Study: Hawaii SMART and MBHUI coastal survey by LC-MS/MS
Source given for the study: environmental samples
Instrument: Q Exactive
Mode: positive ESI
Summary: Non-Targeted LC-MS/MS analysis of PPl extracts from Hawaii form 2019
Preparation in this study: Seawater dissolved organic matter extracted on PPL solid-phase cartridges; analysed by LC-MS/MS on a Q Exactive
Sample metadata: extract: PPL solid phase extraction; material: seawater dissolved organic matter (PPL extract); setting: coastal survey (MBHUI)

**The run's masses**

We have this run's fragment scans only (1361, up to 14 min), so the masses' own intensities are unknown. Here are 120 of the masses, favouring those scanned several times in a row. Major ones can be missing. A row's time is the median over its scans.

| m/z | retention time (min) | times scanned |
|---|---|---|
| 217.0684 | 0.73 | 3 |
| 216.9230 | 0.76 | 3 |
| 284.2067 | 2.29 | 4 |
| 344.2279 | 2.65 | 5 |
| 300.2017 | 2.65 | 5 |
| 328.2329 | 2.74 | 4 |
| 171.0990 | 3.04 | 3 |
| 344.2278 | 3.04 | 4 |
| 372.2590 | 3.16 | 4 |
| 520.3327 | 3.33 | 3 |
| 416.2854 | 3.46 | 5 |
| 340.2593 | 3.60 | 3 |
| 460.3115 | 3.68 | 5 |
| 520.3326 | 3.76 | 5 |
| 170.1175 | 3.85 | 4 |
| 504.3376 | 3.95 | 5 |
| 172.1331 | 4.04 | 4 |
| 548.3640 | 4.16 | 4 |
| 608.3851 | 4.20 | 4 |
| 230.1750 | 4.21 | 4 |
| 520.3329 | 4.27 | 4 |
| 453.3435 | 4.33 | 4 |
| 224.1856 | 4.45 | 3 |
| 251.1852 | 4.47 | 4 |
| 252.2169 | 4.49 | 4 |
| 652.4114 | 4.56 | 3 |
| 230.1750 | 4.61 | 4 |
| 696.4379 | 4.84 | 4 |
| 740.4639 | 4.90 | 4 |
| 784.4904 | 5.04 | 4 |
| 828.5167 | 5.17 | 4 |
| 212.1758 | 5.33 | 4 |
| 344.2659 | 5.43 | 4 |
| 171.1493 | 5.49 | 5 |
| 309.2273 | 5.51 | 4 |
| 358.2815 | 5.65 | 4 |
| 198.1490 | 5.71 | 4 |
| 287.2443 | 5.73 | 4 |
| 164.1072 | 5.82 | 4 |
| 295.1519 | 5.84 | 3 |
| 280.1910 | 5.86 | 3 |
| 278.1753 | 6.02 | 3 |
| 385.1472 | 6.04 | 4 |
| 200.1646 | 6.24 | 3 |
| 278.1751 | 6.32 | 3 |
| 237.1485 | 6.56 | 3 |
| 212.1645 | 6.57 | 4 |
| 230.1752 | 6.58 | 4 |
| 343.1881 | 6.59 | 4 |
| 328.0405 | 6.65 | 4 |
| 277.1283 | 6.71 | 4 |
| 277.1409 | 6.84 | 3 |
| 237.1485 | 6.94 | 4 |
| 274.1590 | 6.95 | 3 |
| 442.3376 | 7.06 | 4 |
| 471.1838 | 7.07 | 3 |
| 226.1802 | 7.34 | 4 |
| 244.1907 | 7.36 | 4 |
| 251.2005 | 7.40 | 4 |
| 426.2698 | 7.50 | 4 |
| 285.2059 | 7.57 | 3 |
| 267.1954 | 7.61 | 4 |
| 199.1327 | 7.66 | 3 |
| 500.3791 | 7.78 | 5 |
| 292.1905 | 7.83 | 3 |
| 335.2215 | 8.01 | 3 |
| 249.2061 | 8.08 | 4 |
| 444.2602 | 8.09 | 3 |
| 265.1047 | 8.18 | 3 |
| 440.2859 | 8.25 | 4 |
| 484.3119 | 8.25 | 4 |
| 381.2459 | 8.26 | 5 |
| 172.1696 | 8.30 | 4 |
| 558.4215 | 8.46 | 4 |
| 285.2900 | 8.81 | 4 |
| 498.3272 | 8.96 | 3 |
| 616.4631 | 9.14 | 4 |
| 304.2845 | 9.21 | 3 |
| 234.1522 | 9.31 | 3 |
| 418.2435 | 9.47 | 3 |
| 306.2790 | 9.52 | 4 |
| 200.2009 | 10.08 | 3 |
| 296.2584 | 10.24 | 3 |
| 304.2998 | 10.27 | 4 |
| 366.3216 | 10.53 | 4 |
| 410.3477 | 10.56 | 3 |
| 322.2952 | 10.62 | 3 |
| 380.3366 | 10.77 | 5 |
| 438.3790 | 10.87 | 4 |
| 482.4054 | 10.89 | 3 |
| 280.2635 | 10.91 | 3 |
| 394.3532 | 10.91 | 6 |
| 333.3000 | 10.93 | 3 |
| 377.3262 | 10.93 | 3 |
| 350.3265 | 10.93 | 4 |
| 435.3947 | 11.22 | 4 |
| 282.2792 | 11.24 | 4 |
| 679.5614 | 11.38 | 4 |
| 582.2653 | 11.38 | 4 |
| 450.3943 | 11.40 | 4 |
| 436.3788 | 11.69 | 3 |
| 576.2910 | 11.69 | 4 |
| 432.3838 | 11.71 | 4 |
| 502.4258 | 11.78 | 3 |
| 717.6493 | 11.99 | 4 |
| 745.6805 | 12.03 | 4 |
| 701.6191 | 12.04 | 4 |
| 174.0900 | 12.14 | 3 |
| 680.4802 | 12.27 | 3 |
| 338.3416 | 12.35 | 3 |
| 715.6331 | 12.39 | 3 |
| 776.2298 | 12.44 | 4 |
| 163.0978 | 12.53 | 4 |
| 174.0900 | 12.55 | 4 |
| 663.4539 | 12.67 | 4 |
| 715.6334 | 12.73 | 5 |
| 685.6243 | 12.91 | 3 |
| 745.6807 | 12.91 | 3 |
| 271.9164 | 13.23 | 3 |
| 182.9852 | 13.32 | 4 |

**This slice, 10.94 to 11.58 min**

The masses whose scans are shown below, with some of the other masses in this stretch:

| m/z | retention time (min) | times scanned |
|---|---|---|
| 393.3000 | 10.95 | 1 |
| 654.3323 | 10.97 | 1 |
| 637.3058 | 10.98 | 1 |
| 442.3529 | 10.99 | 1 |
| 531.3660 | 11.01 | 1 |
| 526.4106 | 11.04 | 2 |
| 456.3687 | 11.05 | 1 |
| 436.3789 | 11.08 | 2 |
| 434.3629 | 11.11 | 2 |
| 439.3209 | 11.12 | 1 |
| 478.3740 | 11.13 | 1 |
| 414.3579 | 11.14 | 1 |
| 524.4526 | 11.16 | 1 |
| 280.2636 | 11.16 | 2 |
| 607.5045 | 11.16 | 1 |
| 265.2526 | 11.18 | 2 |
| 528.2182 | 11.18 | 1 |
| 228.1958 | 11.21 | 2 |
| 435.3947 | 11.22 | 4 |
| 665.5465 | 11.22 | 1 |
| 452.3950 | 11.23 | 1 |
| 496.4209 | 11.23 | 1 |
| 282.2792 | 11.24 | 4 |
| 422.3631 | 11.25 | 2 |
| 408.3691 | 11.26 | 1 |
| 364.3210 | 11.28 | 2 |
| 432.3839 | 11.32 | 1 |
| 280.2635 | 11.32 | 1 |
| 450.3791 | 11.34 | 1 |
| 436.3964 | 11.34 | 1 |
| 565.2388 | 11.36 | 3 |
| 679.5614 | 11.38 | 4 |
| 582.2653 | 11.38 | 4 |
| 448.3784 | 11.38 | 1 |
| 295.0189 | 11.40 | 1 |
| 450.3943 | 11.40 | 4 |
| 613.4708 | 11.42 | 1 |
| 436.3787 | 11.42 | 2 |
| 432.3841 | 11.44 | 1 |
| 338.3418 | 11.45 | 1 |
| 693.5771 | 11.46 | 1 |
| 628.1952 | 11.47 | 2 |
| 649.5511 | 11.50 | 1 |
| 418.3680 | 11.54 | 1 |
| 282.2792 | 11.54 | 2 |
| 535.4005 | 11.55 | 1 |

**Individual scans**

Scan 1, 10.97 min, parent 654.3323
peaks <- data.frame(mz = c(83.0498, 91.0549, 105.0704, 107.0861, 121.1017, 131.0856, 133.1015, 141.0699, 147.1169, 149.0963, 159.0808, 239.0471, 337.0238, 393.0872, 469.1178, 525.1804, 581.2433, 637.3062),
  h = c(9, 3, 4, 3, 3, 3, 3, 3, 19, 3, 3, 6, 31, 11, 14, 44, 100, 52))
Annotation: [M+NH4]+ of C33H50O8P2; best candidate, uncertain: CC(C)(C)c1ccc(OP2(=O)OCC3(CO2)COP(=O)(Oc2ccc(C(C)(C)C)cc2C(C)(C)C)OC3)c(C(C)(C)C)c1. (p = 0.65).
Ranked candidates for C33H50O8P2 [M+NH4]+: CC(C)(C)c1ccc(OP2(=O)OCC3(CO2)COP(=O)(Oc2ccc(C(C)(C)C)cc2C(C)(C)C)OC3)c(C(C)(C)C)c1: 0.65; not listed: 0.35
Fragment ions: 83.0498 C5H7O+; 105.0704 C8H9+; 147.1169 C11H15+; 239.0471 C11H12O4P+; 337.0238 C11H15O8P2+; 393.0872 C15H23O8P2+; 469.1178 C21H27O8P2+; 525.1804 C25H35O8P2+; 581.2433 C29H43O8P2+ loss of C4H11N; 637.3062 C33H51O8P2+ loss of NH3

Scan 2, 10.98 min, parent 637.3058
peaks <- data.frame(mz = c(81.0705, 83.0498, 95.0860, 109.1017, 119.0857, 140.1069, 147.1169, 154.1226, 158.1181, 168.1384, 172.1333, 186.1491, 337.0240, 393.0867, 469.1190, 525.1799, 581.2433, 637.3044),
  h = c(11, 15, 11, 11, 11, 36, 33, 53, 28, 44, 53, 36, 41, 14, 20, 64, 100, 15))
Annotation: Appears at about the same time as scan 1, and the two masses fit one molecule, C33H50O8P2, as [M+NH4]+ there and [M+H]+ here. So this ion is probably C33H51O8P2+.

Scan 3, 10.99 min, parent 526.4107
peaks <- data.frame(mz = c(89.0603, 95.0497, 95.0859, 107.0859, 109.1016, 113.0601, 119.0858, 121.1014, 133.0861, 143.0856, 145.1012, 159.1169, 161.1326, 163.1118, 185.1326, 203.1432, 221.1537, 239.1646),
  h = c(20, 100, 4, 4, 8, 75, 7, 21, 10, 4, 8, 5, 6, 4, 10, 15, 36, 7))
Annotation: C30H56NO6+; most likely C30H52O6 as [M+NH4]+. No structure assigned. (p = 0.79).
Fragment ions: 95.0497 C6H7O+; 95.0859 C7H11+; 107.0859 C8H11+; 109.1016 C8H13+; 113.0601 C6H9O2+; 119.0858 C9H11+; 121.1014 C9H13+; 143.0856 C11H11+; 145.1012 C11H13+; 159.1169 C12H15+; 161.1326 C12H17+; 163.1118 C11H15O+; 185.1326 C14H17+; 203.1432 C14H19O+; 221.1537 C14H21O2+; 239.1646 C14H23O3+

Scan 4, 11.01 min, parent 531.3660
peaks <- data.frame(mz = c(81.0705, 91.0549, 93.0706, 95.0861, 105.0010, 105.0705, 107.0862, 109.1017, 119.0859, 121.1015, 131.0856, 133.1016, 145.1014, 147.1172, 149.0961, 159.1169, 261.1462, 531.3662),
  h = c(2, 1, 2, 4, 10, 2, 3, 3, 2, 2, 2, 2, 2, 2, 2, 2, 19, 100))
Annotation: Elutes with scan 3, and together they fit one molecule, C30H52O6, as [M+NH4]+ there and [M+Na]+ here. The ion is then C30H52NaO6+.
Fragment ions: 81.0705 C6H9+; 91.0549 C7H7+; 93.0706 C7H9+; 95.0861 C7H11+; 105.0705 C8H9+; 107.0862 C8H11+; 109.1017 C8H13+; 119.0859 C9H11+; 121.1015 C9H13+; 131.0856 C10H11+; 133.1016 C10H13+; 145.1014 C11H13+; 147.1172 C11H15+; 149.0961 C10H13O+; 159.1169 C12H15+; 261.1462 C14H22NaO3+; 531.3662 C30H52NaO6+ precursor

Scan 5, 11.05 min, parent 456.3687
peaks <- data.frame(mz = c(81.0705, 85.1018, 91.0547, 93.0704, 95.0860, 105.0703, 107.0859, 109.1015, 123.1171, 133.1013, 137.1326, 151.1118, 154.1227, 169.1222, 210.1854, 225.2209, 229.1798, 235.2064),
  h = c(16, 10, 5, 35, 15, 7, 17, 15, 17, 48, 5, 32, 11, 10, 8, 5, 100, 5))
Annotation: Tentative composition C26H50NO5+. (p = 0.79).
Fragment ions: 81.0705 C6H9+; 85.1018 C6H13+; 91.0547 C7H7+; 93.0704 C7H9+; 95.0860 C7H11+; 105.0703 C8H9+; 107.0859 C8H11+; 109.1015 C8H13+; 123.1171 C9H15+; 133.1013 C10H13+; 137.1326 C10H17+; 151.1118 C10H15O+; 154.1227 C9H16NO+; 169.1222 C10H17O2+; 210.1854 C13H24NO+; 229.1798 C13H25O3+; 235.2064 C16H27O+

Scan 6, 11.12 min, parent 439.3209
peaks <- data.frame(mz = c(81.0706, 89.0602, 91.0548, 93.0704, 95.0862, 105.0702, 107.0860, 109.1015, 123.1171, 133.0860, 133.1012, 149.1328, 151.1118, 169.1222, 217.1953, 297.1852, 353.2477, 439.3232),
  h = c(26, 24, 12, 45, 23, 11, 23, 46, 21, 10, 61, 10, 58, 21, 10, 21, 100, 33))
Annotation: Tentative composition C29H43O3+. (p = 0.65).
Fragment ions: 81.0706 C6H9+; 91.0548 C7H7+; 93.0704 C7H9+; 95.0862 C7H11+; 105.0702 C8H9+; 107.0860 C8H11+; 109.1015 C8H13+; 123.1171 C9H15+; 133.1012 C10H13+; 149.1328 C11H17+; 151.1118 C10H15O+; 169.1222 C10H17O2+; 217.1953 C16H25+; 297.1852 C20H25O2+; 353.2477 C24H33O2+ loss of C5H10O; 439.3232 C29H43O3+ precursor

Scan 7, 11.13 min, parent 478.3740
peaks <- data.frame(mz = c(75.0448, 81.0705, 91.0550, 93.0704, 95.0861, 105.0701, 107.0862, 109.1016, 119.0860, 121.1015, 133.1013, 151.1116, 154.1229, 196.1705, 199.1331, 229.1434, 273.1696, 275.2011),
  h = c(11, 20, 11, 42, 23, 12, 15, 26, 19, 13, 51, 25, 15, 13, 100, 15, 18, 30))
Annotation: C25H52NO7+; most likely C25H48O7 as [M+NH4]+. No structure assigned. A better scan would help confirm this. (p = 0.84).
Fragment ions: 75.0448 C3H7O2+; 81.0705 C6H9+; 91.0550 C7H7+; 93.0704 C7H9+; 95.0861 C7H11+; 105.0701 C8H9+; 107.0862 C8H11+; 109.1016 C8H13+; 119.0860 C9H11+; 121.1015 C9H13+; 133.1013 C10H13+; 151.1116 C10H15O+; 154.1229 C9H16NO+; 196.1705 C12H22NO+; 199.1331 C11H19O3+; 229.1434 C12H21O4+

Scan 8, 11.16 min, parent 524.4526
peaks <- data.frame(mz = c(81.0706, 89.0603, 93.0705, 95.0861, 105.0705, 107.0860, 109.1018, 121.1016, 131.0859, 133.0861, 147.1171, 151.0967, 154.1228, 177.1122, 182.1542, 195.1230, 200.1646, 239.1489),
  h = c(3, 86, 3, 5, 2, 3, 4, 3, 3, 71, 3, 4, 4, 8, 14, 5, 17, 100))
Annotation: C28H62NO7+; most likely C28H58O7 as [M+NH4]+. No structure assigned. (p = 0.75).
Ranked candidates for C28H58O7 [M+NH4]+: CCCCCCCCCCCCCCCCOCCOCCOCCOCCOCCOCCO: 0.24; CCCCCCCCCCCCCCCCC(O)COCCOCCOCCOCCOCCO (in silico): 0.03; not listed: 0.73
Fragment ions: 95.0861 C7H11+; 151.0967 C6H15O4+; 182.1542 C11H20NO+; 195.1230 C8H19O5+; 200.1646 C11H22NO2+; 239.1489 C10H23O6+

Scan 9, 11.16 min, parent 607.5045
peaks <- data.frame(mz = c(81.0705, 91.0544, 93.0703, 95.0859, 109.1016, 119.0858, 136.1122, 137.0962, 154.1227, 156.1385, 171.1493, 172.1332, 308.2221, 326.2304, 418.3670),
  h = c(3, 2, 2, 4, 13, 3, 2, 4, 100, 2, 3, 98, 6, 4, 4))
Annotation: Tentative composition C36H67N2O5+. (p = 0.84).
Fragment ions: 109.1016 C8H13+; 154.1227 C9H16NO+; 172.1332 C9H18NO2+; 308.2221 C18H30NO3+

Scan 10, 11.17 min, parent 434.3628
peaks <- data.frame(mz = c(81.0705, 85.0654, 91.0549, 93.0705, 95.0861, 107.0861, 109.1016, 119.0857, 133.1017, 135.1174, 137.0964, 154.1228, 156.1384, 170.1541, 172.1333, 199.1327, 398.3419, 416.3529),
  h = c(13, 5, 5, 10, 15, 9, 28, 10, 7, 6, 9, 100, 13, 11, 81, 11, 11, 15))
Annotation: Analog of FA 18:2 amide of gamma-aminobutyric acid; mass difference +68.0626, +C5H8. (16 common, 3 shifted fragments) Likely C27H47NO3, observed as [M+H]+. The link is tentative.
Fragment ions: 81.0705 C6H9+; 91.0549 C7H7+; 93.0705 C7H9+; 95.0861 C7H11+; 107.0861 C8H11+; 109.1016 C8H13+; 119.0857 C9H11+; 133.1017 C10H13+; 135.1174 C10H15+; 154.1228 C9H16NO+; 172.1333 C9H18NO2+

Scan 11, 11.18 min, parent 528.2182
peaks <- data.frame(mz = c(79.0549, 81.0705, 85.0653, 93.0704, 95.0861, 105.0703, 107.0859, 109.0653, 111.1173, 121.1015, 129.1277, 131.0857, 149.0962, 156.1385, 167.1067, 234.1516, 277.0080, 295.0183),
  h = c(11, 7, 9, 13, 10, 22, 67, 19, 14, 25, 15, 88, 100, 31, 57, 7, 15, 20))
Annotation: Small ions: 156.1385 C9H18NO+, 149.0962 C10H13O+, 131.0857 C10H11+, 129.1277 C8H17O+, 121.1015 C9H13+, 111.1173 C8H15+, 109.0653 C7H9O+, 107.0859 C8H11+, 105.0703 C8H9+, 95.0861 C7H11+, 93.0704 C7H9+, 85.0653 C5H9O+, 81.0705 C6H9+, 79.0549 C6H7+. Tentative formulas, best first: C23H34N3O11+ 0.31. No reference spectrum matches.

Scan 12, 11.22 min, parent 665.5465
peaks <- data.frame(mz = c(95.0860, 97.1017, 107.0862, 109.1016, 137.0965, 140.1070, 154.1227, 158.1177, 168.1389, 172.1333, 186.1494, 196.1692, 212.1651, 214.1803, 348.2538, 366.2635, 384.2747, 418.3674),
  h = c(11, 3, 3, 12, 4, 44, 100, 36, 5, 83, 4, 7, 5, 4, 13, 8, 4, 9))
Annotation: Tentative formulas, best first: C39H73N2O6+ 0.81. Assuming C39H73N2O6+: peaks explained: 348.2538 C21H34NO3+, 214.1803 C12H24NO2+, 212.1651 C12H22NO2+, 172.1333 C9H18NO2+, 168.1389 C10H18NO+, 158.1177 C8H16NO2+, 154.1227 C9H16NO+, 140.1070 C8H14NO+, 109.1016 C8H13+, 95.0860 C7H11+. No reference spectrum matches.

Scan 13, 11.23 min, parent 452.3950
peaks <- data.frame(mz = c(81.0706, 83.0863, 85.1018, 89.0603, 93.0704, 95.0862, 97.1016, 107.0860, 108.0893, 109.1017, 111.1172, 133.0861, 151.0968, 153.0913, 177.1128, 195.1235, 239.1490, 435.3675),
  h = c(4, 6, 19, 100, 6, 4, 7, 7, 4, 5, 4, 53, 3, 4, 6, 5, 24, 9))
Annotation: [M+NH4]+ of C24H50O6; a weak lead is CCCCCCCCCCCCCCOCCOCCOCCOCCOCCO or something close to it. (p = 0.52). Class: Organooxygen compounds.
Fragment ions: 81.0706 C6H9+; 83.0863 C6H11+; 85.1018 C6H13+; 93.0704 C7H9+; 97.1016 C7H13+; 107.0860 C8H11+; 109.1017 C8H13+; 111.1172 C8H15+; 195.1235 C8H19O5+; 239.1490 C10H23O6+

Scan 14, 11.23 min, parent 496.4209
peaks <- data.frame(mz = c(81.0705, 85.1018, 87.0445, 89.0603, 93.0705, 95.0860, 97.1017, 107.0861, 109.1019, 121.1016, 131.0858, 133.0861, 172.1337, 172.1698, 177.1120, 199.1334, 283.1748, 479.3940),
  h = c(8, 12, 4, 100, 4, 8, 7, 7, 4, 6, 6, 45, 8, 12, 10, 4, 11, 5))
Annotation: [M+NH4]+ of C26H54O7; a weak lead is 3,6,9,12,15,18-Hexaoxadotriacontan-1-ol, CCCCCCCCCCCCCCOCCOCCOCCOCCOCCOCCO or something close to it. (p = 0.55).
Fragment ions: 81.0705 C6H9+; 85.1018 C6H13+; 87.0445 C4H7O2+; 93.0705 C7H9+; 95.0860 C7H11+; 97.1017 C7H13+; 107.0861 C8H11+; 109.1019 C8H13+; 121.1016 C9H13+; 131.0858 C10H11+; 172.1337 C9H18NO2+; 172.1698 C10H22NO+; 199.1334 C11H19O3+

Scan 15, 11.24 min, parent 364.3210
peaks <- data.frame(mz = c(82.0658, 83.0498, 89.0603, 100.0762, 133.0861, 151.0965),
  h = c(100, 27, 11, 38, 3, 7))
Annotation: The ion is C23H42NO2+. (p = 0.99).
Fragment ions: 82.0658 C5H8N+; 83.0498 C5H7O+; 100.0762 C5H10NO+

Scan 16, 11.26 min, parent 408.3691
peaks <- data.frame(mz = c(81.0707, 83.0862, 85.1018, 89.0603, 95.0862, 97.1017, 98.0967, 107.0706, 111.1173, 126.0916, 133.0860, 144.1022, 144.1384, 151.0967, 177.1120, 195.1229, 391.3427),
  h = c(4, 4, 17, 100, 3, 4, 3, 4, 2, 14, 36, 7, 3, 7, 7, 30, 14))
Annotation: Precursor loses NH3 to 391.3427. Small ions: 151.0967 C6H15O4+, 144.1022 C7H14NO2+, 133.0860 C6H13O3+, 126.0916 C7H12NO+, 89.0603 C4H9O2+, 85.1018 C6H13+. No confident formula. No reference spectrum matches.

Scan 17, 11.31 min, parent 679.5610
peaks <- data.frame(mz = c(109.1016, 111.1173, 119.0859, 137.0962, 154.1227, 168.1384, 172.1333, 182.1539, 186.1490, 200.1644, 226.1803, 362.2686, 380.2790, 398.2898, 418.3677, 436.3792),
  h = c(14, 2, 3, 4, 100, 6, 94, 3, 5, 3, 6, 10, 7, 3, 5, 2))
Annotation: Small ions: 168.1384 C10H18NO+, 154.1227 C9H16NO+, 109.1016 C8H13+. No confident formula. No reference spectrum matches.

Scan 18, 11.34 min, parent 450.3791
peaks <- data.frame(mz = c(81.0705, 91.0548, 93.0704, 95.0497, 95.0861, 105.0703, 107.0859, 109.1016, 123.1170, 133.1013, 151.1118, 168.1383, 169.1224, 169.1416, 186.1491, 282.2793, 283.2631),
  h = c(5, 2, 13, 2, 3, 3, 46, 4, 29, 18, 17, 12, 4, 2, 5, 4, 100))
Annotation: C24H52NO6+; most likely C24H48O6 as [M+NH4]+. No structure assigned. (p = 0.94).
Ranked candidates for C24H48O6 [M+NH4]+: 2-[2-[2-(2-hydroxyethoxy)ethoxy]ethoxy]ethyl hexadecanoate, CCCCCCCCCCCCCCCC(=O)OCCOCCOCCOCCO: 0.47; not listed: 0.53
Fragment ions: 81.0705 C6H9+; 93.0704 C7H9+; 107.0859 C8H11+; 123.1170 C9H15+; 133.1013 C10H13+; 151.1118 C10H15O+; 168.1383 C10H18NO+; 169.1224 C10H17O2+; 186.1491 C10H20NO2+

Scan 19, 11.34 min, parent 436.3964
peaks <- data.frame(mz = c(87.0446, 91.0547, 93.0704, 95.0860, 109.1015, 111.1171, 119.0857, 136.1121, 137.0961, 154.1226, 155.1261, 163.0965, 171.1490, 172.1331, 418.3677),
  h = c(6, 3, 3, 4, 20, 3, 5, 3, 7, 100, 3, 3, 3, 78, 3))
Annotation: Small ions: 137.0961 C9H13O+, 109.1015 C8H13+, 87.0446 C4H7O2+. No confident formula. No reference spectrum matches.

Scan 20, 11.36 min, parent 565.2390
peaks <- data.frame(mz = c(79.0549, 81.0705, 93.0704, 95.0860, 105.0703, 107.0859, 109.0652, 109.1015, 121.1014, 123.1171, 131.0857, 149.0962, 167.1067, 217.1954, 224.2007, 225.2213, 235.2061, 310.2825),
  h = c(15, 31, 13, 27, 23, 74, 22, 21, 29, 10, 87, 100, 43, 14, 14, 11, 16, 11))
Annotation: Small ions: 149.0962 C10H13O+, 131.0857 C10H11+, 123.1171 C9H15+, 121.1014 C9H13+, 109.1015 C8H13+, 109.0652 C7H9O+, 107.0859 C8H11+, 105.0703 C8H9+, 95.0860 C7H11+, 93.0704 C7H9+, 81.0705 C6H9+, 79.0549 C6H7+. No confident formula. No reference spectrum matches.

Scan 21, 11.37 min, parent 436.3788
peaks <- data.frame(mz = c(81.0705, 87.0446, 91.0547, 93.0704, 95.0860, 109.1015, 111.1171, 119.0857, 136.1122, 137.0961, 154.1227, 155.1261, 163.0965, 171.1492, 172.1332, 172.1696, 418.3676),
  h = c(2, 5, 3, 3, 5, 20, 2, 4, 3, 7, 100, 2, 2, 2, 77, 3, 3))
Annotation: C27H50NO3+; most likely C27H49NO3 as [M+H]+. No structure assigned. (p = 0.93).
Fragment ions: 87.0446 C4H7O2+; 95.0860 C7H11+; 109.1015 C8H13+; 119.0857 C9H11+; 137.0961 C9H13O+; 154.1227 C9H16NO+; 172.1332 C9H18NO2+

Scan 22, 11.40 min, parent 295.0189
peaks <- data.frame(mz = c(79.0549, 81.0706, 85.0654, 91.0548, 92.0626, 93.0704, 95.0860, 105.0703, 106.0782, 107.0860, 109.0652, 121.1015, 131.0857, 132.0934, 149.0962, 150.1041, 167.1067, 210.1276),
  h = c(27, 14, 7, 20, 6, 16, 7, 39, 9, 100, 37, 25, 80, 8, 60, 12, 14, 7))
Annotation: Small ions: 93.0704 C7H9+, 91.0548 C7H7+, 85.0654 C5H9O+, 81.0706 C6H9+, 79.0549 C6H7+. No confident formula. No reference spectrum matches.

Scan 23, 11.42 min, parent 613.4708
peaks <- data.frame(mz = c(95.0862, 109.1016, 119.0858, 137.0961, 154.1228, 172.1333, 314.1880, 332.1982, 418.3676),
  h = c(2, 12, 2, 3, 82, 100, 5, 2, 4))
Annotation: Small ions: 172.1333 C9H18NO2+, 154.1228 C9H16NO+, 109.1016 C8H13+. No confident formula. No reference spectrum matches.

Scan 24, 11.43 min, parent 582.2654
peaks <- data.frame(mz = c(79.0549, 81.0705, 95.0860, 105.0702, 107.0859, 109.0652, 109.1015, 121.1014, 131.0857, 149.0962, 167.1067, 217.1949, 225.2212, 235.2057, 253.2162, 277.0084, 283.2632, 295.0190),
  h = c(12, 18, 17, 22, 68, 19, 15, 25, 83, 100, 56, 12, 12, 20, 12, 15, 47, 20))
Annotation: Small ions: 149.0962 C10H13O+, 131.0857 C10H11+, 121.1014 C9H13+, 109.1015 C8H13+, 109.0652 C7H9O+, 107.0859 C8H11+, 105.0702 C8H9+, 95.0860 C7H11+, 81.0705 C6H9+, 79.0549 C6H7+. Tentative formulas, best first: C27H40N3O11+ 0.33. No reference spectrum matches.

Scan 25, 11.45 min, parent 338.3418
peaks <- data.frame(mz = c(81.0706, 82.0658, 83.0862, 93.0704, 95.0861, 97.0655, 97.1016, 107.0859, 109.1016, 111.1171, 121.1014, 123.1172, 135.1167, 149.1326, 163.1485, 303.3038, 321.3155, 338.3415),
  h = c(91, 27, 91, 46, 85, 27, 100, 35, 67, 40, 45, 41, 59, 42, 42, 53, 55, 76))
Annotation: C22H44NO+; most likely C22H43NO as [M+H]+. No structure assigned. (p = 0.96).
Fragment ions: 81.0706 C6H9+; 82.0658 C5H8N+; 83.0862 C6H11+; 93.0704 C7H9+; 95.0861 C7H11+; 97.0655 C6H9O+; 97.1016 C7H13+; 107.0859 C8H11+; 109.1016 C8H13+; 111.1171 C8H15+; 121.1014 C9H13+; 123.1172 C9H15+; 135.1167 C10H15+; 149.1326 C11H17+; 163.1485 C12H19+; 321.3155 C22H41O+ loss of NH3; 338.3415 C22H44NO+ precursor

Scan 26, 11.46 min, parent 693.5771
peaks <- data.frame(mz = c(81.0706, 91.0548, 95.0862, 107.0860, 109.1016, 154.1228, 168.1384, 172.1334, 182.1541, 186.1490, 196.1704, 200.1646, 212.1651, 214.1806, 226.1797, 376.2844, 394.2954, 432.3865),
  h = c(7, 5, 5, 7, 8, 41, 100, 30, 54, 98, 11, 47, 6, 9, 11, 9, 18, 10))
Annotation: Tentative formulas, best first: C41H77N2O6+ 0.74. Assuming C41H77N2O6+: assigned product ions: 394.2954 C23H40NO4+, 214.1806 C12H24NO2+, 212.1651 C12H22NO2+, 200.1646 C11H22NO2+, 196.1704 C12H22NO+, 186.1490 C10H20NO2+, 182.1541 C11H20NO+, 172.1334 C9H18NO2+, 168.1384 C10H18NO+, 154.1228 C9H16NO+, 109.1016 C8H13+, 107.0860 C8H11+, 95.0862 C7H11+, 91.0548 C7H7+, 81.0706 C6H9+. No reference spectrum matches.

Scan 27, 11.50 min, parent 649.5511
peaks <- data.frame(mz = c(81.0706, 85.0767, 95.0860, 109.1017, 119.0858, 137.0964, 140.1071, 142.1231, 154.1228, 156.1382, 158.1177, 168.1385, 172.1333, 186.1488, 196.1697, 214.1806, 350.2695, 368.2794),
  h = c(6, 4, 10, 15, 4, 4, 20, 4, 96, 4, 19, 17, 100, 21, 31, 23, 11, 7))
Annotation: Tentative formulas, best first: C39H73N2O5+ 0.65. Assuming C39H73N2O5+: fragment formulas: 350.2695 C21H36NO3+, 214.1806 C12H24NO2+, 196.1697 C12H22NO+, 186.1488 C10H20NO2+, 172.1333 C9H18NO2+, 168.1385 C10H18NO+, 158.1177 C8H16NO2+, 156.1382 C9H18NO+, 154.1228 C9H16NO+, 140.1071 C8H14NO+, 137.0964 C9H13O+, 109.1017 C8H13+, 95.0860 C7H11+, 85.0767 C4H9N2+, 81.0706 C6H9+. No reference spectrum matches.

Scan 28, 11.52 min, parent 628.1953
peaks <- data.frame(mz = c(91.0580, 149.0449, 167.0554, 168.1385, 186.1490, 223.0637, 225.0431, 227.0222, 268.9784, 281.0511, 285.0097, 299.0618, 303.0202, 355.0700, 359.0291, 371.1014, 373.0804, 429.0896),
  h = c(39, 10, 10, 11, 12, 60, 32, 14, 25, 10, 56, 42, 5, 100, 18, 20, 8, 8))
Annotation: Small ions: 168.1385 C10H18NO+, 149.0449 C5H9O5+. No confident formula. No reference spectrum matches.

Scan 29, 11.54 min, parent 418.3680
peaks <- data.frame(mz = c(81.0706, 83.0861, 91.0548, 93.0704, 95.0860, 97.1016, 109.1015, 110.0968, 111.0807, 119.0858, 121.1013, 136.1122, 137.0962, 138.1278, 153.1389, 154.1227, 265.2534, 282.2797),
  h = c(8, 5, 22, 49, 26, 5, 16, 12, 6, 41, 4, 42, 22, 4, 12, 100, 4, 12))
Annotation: Tentative composition C27H48NO2+. (p = 0.88).
Fragment ions: 81.0706 C6H9+; 83.0861 C6H11+; 91.0548 C7H7+; 93.0704 C7H9+; 95.0860 C7H11+; 97.1016 C7H13+; 109.1015 C8H13+; 110.0968 C7H12N+; 111.0807 C7H11O+; 119.0858 C9H11+; 136.1122 C9H14N+; 137.0962 C9H13O+; 154.1227 C9H16NO+; 282.2797 C18H36NO+

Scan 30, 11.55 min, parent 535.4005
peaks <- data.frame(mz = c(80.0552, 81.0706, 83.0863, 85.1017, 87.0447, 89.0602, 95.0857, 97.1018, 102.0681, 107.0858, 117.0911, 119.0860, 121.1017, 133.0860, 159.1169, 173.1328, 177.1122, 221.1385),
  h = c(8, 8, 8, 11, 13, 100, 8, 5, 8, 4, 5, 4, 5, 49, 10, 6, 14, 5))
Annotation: Small ions: 173.1328 C13H17+, 159.1169 C12H15+, 133.0860 C6H13O3+, 97.1018 C7H13+, 95.0857 C7H11+, 89.0602 C4H9O2+, 87.0447 C4H7O2+, 85.1017 C6H13+, 81.0706 C6H9+. No confident formula. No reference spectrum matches.

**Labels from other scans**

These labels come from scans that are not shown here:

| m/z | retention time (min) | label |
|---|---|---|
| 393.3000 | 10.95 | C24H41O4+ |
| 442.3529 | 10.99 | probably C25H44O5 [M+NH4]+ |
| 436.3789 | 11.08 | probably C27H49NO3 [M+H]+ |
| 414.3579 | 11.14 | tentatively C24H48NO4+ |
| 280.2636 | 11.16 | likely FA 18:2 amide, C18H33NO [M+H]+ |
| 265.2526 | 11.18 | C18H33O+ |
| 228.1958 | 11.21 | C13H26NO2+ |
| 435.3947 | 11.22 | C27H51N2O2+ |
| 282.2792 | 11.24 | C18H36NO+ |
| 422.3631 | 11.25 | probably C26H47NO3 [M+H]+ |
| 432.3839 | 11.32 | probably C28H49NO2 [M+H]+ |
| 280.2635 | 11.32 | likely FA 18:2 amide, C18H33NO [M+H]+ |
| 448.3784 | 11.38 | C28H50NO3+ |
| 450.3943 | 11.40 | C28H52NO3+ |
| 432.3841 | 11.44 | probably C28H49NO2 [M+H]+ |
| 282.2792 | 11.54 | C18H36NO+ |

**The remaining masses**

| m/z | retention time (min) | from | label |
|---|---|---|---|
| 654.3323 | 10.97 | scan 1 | tentatively CC(C)(C)c1ccc(OP2(=O)OCC3(CO2)COP(=O)(Oc2ccc(C(C)(C)C)cc2C(C)(C)C)OC3)c(C(C)(C)C)c1, C33H50O8P2 [M+NH4]+, usually a lab contaminant |
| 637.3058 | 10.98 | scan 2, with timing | probably [M+H]+ of the molecule that gives 654.3323 (C33H50O8P2), usually a lab contaminant |
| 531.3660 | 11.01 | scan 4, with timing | probably [M+Na]+ of the molecule that gives 526.4106 (C30H52O6) |
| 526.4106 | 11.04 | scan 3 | probably C30H52O6 [M+NH4]+ |
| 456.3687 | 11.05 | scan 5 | tentatively C26H50NO5+ |
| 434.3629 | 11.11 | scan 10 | probably C27H47NO3 [M+H]+ |
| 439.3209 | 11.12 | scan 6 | tentatively C29H43O3+ |
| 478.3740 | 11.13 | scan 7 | probably C25H48O7 [M+NH4]+ |
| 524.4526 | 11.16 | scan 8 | probably C28H58O7 [M+NH4]+ |
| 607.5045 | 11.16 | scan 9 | tentatively C36H67N2O5+ |
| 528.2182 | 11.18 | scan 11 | unlabelled |
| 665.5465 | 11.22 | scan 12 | unlabelled |
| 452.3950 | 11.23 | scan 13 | tentatively CCCCCCCCCCCCCCOCCOCCOCCOCCOCCO or an isomer, C24H50O6 [M+NH4]+, usually a lab contaminant |
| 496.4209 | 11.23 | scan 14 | tentatively 3,6,9,12,15,18-Hexaoxadotriacontan-1-ol or an isomer, C26H54O7 [M+NH4]+, usually a lab contaminant |
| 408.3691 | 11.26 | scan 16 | unlabelled |
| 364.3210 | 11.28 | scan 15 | C23H42NO2+ |
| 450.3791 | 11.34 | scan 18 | probably C24H48O6 [M+NH4]+ |
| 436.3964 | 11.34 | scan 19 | unlabelled |
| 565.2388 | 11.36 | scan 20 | unlabelled |
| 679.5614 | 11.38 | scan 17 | unlabelled |
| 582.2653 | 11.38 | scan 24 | unlabelled |
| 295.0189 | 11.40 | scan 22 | unlabelled |
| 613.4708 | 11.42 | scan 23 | unlabelled |
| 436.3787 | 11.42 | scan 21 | probably C27H49NO3 [M+H]+ |
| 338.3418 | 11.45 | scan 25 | probably C22H43NO [M+H]+ |
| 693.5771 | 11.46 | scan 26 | unlabelled |
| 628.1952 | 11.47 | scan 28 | unlabelled |
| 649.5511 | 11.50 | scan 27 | unlabelled |
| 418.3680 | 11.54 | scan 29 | tentatively C27H48NO2+ |
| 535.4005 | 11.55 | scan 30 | unlabelled |

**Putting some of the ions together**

- At 10.97 min, 2 masses probably come from one molecule, tentatively CC(C)(C)c1ccc(OP2(=O)OCC3(CO2)COP(=O)(Oc2ccc(C(C)(C)C)cc2C(C)(C)C)OC3)c(C(C)(C)C)c1 (C33H50O8P2), usually a lab contaminant: 654.3323 [M+NH4]+ and 637.3058 [M+H]+.
- At 11.04 min, 2 masses probably come from one molecule, C30H52O6: 526.4106 [M+NH4]+ and 531.3660 [M+Na]+.